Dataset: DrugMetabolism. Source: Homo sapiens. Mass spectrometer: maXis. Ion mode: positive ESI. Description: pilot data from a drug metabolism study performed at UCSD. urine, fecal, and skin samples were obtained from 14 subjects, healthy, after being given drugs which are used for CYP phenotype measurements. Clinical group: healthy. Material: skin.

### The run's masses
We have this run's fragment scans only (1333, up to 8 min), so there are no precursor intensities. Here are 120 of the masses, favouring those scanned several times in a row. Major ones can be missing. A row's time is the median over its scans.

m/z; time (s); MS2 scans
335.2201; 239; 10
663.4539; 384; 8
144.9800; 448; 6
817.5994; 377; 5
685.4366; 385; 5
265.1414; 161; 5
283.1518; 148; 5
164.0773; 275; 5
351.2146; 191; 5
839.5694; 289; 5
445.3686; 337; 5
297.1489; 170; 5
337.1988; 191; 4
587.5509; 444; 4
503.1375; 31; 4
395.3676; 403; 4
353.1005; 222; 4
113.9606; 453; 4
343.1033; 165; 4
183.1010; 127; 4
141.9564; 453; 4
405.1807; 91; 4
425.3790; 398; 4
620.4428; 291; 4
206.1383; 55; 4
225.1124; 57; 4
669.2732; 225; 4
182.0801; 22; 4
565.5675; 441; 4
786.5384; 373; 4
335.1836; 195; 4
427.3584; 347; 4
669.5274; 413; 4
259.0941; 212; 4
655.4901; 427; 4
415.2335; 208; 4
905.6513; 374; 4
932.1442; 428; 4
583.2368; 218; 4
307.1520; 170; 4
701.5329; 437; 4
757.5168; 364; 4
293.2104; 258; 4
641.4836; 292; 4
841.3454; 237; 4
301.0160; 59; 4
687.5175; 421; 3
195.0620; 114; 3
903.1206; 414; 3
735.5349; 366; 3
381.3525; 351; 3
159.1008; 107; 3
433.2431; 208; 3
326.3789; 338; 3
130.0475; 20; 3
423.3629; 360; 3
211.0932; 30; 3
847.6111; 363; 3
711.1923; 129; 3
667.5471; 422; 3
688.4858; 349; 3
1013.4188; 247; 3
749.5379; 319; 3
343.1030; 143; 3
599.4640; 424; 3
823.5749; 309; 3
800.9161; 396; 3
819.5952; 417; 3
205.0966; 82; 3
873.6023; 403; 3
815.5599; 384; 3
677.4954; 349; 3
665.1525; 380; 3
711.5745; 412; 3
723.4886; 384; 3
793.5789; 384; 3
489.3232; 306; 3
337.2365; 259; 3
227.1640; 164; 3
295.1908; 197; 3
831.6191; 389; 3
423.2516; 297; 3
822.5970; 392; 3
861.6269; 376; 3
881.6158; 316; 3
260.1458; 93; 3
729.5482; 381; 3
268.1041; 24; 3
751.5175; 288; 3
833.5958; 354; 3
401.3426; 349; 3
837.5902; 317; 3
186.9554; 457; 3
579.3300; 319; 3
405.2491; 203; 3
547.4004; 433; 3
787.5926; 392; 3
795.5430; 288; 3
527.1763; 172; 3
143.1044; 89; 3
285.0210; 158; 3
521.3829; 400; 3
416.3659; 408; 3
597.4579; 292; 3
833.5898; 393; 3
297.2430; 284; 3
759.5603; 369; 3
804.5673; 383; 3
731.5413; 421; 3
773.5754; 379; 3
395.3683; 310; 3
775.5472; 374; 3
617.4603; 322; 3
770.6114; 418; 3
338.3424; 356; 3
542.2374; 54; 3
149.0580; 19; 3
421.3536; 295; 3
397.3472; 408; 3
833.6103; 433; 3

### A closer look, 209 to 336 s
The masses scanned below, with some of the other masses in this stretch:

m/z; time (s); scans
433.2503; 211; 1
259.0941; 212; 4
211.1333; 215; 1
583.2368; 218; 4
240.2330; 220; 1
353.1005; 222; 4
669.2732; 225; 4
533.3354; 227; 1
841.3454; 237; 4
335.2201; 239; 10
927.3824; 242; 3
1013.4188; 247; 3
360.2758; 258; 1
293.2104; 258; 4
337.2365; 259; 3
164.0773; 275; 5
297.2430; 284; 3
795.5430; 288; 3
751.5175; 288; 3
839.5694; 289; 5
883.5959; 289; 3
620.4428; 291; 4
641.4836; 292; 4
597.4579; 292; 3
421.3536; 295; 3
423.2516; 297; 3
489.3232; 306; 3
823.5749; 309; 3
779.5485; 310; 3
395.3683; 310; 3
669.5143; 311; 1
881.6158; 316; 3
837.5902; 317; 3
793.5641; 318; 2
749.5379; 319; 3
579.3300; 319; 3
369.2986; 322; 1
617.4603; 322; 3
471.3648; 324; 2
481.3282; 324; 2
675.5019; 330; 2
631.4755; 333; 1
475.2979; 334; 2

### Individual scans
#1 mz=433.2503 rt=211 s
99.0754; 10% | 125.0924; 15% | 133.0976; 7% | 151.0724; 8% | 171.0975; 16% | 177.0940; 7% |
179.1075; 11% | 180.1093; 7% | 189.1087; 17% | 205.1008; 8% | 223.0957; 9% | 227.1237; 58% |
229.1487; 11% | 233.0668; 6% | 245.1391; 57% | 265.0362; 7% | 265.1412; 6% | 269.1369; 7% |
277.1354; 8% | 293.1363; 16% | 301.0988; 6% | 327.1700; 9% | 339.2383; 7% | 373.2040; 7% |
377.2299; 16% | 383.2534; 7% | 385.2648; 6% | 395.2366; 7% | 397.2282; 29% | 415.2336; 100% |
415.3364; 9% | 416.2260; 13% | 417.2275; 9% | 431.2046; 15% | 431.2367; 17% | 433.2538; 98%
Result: Losses from the precursor: 2 H2O to 397.2282. Ranked ion formulas (unconfirmed): C19H37N4O5S+ 0.09.

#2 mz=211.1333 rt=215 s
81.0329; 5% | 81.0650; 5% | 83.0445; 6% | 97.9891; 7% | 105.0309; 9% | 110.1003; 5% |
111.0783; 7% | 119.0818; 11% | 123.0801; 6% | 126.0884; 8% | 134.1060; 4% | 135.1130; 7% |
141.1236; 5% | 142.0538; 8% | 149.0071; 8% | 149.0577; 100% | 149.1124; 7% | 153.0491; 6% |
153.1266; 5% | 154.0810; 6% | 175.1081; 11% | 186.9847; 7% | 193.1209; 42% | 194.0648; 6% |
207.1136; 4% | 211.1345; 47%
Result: Losses from the precursor: H2O to 193.1209. Best ion formula, uncertain: C12H19O3+.

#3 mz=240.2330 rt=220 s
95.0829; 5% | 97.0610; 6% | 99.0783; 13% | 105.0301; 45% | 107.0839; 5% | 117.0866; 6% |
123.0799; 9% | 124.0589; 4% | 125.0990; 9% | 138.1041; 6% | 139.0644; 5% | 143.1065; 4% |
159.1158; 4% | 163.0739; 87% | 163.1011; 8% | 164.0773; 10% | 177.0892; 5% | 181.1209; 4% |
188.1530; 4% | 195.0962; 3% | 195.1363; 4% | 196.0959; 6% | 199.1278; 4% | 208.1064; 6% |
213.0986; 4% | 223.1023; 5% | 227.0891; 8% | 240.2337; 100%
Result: Best ion formula, uncertain: C15H30NO+. Possibly formed in the source. Much of the strong signal is not assigned to this ion.

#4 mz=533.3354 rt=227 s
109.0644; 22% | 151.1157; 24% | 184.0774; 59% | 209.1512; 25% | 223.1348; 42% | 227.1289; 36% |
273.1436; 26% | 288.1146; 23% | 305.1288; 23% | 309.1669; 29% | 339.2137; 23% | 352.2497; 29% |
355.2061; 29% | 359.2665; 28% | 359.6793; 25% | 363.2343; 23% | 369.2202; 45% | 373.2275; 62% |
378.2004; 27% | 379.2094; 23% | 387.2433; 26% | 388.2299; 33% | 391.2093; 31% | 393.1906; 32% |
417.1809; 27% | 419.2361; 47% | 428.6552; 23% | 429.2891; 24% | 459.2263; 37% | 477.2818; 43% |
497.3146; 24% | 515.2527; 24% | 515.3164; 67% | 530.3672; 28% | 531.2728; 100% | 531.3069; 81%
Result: Losses from the precursor: 2 H2O to 497.3146. Best ion formula, uncertain: C27H49O10+. A better scan would help confirm this.

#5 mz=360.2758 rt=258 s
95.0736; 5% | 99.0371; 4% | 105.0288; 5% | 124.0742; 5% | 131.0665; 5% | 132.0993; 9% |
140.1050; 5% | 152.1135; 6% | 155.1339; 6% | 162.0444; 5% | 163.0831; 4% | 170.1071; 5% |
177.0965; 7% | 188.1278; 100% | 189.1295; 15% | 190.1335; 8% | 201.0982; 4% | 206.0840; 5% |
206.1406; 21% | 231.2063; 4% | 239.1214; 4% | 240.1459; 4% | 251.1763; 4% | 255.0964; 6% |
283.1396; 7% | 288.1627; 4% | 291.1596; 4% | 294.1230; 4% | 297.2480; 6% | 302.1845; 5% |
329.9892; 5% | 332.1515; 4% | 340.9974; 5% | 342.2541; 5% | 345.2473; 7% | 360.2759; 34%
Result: Best ion formula, uncertain: C19H38NO5+. A better scan would help confirm this.

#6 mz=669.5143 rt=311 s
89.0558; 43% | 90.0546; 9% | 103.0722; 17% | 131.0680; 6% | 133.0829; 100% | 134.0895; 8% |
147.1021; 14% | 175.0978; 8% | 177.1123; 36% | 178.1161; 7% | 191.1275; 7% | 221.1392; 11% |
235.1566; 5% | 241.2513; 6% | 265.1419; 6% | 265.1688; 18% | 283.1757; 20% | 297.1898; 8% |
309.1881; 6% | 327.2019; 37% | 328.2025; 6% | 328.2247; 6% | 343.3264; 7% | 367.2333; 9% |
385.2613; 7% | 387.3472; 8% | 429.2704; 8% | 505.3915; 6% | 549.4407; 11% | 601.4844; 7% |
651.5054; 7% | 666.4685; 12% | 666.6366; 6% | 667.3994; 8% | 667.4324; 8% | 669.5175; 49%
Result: Best ion formula, uncertain: C35H73O11+.

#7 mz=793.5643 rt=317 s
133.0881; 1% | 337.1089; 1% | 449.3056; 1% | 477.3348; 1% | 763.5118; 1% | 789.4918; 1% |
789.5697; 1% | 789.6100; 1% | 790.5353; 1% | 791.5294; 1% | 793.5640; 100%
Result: Best ion formula, uncertain: C44H83NaO8P+. This ion alone may not settle the call.

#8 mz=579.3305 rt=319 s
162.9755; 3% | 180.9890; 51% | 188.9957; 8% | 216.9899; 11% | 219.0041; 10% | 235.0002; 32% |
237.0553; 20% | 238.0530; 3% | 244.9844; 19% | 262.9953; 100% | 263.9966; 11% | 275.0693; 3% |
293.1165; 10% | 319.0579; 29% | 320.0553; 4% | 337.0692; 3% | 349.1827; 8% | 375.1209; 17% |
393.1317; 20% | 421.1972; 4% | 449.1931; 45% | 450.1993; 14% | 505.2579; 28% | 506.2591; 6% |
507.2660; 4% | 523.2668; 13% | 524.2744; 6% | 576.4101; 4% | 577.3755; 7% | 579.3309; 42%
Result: Losses from the precursor: C4H8 to 523.2668. Peaks explained: 505.2579 C24H42O9P+, 449.1931 C20H34O9P+, 237.0553 C15H9O3+, 180.9890 C4H6O6P+. Best ion formula, uncertain: C28H52O10P+.

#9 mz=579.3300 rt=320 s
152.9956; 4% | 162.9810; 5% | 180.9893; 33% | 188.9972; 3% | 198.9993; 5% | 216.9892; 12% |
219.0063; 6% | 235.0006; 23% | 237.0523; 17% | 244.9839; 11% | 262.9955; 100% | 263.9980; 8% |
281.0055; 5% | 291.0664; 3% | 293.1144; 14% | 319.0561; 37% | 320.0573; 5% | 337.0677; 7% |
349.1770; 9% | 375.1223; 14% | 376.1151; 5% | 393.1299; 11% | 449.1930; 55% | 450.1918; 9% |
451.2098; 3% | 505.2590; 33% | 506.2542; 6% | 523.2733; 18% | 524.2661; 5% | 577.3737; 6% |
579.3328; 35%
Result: Fragments: 449.1930 C20H34O9P+, 393.1299 C16H26O9P+, 216.9892 C7H6O6P+, 180.9893 C4H6O6P+. Best ion formula, uncertain: C28H52O10P+.

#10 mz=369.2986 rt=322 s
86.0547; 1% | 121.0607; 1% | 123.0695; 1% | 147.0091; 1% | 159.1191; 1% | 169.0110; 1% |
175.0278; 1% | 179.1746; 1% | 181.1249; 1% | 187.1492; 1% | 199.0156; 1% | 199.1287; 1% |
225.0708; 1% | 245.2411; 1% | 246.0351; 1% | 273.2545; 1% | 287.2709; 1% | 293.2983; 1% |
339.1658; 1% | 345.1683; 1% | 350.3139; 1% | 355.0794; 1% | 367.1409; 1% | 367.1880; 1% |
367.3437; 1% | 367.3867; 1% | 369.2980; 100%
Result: Best ion formula, uncertain: C20H42NaO4+. This ion alone may not settle the call.

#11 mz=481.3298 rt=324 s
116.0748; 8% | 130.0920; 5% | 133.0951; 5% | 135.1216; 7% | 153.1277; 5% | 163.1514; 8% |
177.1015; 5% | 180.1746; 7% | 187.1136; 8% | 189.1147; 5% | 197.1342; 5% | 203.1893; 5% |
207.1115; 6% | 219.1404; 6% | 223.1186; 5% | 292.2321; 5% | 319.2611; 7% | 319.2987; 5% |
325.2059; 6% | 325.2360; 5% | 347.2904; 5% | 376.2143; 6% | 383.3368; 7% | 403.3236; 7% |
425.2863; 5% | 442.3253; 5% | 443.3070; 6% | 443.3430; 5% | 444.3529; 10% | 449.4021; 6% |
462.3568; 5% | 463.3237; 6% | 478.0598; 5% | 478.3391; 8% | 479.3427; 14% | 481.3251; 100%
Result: Best ion formula, uncertain: C29H46NaO4+. This ion alone may not settle the call.

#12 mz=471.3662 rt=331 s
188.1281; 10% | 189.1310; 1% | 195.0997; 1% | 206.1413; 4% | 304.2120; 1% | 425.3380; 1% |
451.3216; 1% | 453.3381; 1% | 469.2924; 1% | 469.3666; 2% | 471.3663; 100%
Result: Best ion formula, uncertain: C25H52NaO6+. This ion alone may not settle the call.

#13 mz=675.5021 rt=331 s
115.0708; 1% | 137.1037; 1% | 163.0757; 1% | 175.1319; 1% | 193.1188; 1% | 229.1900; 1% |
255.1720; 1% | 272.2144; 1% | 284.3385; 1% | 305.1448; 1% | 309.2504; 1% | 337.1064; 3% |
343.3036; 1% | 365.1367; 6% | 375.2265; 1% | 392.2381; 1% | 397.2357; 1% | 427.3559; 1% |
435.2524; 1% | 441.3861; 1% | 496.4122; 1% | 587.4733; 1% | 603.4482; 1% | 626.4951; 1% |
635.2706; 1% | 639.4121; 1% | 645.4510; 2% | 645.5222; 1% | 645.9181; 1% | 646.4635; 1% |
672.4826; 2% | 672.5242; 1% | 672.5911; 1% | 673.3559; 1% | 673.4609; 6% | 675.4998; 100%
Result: Best ion formula, uncertain: C35H72NaO10+. This ion alone may not settle the call.

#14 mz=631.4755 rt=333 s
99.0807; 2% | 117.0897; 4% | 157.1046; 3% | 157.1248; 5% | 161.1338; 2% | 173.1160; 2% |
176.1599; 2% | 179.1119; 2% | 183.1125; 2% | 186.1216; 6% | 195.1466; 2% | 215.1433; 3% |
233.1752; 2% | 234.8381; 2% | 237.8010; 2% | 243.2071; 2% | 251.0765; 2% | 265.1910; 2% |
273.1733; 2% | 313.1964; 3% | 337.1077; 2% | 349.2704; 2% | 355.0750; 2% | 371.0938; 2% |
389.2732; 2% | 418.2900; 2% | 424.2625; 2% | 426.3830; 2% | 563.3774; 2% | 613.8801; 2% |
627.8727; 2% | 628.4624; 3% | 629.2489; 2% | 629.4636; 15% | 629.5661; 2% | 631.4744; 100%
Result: The ion is C33H68NaO9+. This ion alone may not settle the call.

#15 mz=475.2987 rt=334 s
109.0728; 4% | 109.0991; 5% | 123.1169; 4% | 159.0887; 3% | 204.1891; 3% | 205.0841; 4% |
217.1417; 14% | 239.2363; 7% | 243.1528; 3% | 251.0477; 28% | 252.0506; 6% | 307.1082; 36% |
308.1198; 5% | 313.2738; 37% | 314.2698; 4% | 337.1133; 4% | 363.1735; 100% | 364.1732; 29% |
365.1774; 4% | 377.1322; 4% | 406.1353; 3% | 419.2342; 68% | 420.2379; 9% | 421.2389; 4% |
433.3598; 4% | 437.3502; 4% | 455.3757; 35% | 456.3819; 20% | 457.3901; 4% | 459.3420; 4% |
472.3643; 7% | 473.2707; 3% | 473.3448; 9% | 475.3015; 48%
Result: Losses from the precursor: C4H8 to 419.2342. [M+H]+ of C28H43O4P; best candidate, uncertain: bis(2,4-ditert-butylphenyl) hydrogen phosphate, CC(C)(C)c1ccc(OP(=O)(O)Oc2ccc(C(C)(C)C)cc2C(C)(C)C)c(C(C)(C)C)c1. A better scan would help confirm this.
Candidates for C28H43O4P [M+H]+, with the chance of each:
  53% bis(2,4-ditert-butylphenyl) hydrogen phosphate, CC(C)(C)c1ccc(OP(=O)(O)Oc2ccc(C(C)(C)C)cc2C(C)(C)C)c(C(C)(C)C)c1
  3% bis(3,5-ditert-butylphenyl) hydrogen phosphate, CC(C)(C)c1cc(OP(=O)(O)Oc2cc(C(C)(C)C)cc(C(C)(C)C)c2)cc(C(C)(C)C)c1
  44% not listed

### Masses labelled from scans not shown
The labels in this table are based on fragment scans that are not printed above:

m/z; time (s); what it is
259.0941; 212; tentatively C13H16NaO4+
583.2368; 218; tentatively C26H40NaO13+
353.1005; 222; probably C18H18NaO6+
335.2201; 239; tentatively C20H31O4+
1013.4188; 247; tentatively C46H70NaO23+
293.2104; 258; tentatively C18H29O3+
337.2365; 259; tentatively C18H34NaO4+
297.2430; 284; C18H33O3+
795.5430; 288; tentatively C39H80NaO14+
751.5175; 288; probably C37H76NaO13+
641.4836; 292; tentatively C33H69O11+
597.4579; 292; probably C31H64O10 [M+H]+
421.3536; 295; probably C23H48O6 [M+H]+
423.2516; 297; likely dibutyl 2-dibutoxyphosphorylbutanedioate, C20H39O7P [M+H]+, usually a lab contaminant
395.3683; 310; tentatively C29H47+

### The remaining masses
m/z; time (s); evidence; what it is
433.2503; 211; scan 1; unknown
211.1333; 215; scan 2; tentatively C12H19O3+
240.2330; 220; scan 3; tentatively C15H30NO+ (the spectrum may be mixed)
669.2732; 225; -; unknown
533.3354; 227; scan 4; tentatively C27H49O10+
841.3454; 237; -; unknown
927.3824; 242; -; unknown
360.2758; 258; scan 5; tentatively C19H38NO5+
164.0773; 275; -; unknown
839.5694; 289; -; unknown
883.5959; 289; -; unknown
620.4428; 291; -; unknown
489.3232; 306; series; probably an ethoxylated polymer, in a series 44.026 Da apart in neutral mass
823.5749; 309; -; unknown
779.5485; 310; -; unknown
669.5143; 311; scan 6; tentatively C35H73O11+
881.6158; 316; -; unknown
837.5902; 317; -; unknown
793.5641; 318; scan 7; tentatively C44H83NaO8P+
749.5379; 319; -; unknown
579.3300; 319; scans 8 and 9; tentatively C28H52O10P+
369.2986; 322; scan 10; tentatively C20H42NaO4+
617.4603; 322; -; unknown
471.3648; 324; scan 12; tentatively C25H52NaO6+
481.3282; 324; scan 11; tentatively C29H46NaO4+
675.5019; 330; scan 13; tentatively C35H72NaO10+, in a PEG-type series, so probably a contaminant
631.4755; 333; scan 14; probably C33H68NaO9+, in a PEG-type series, so probably a contaminant
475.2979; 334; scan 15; tentatively bis(2,4-ditert-butylphenyl) hydrogen phosphate, C28H43O4P [M+H]+, usually a lab contaminant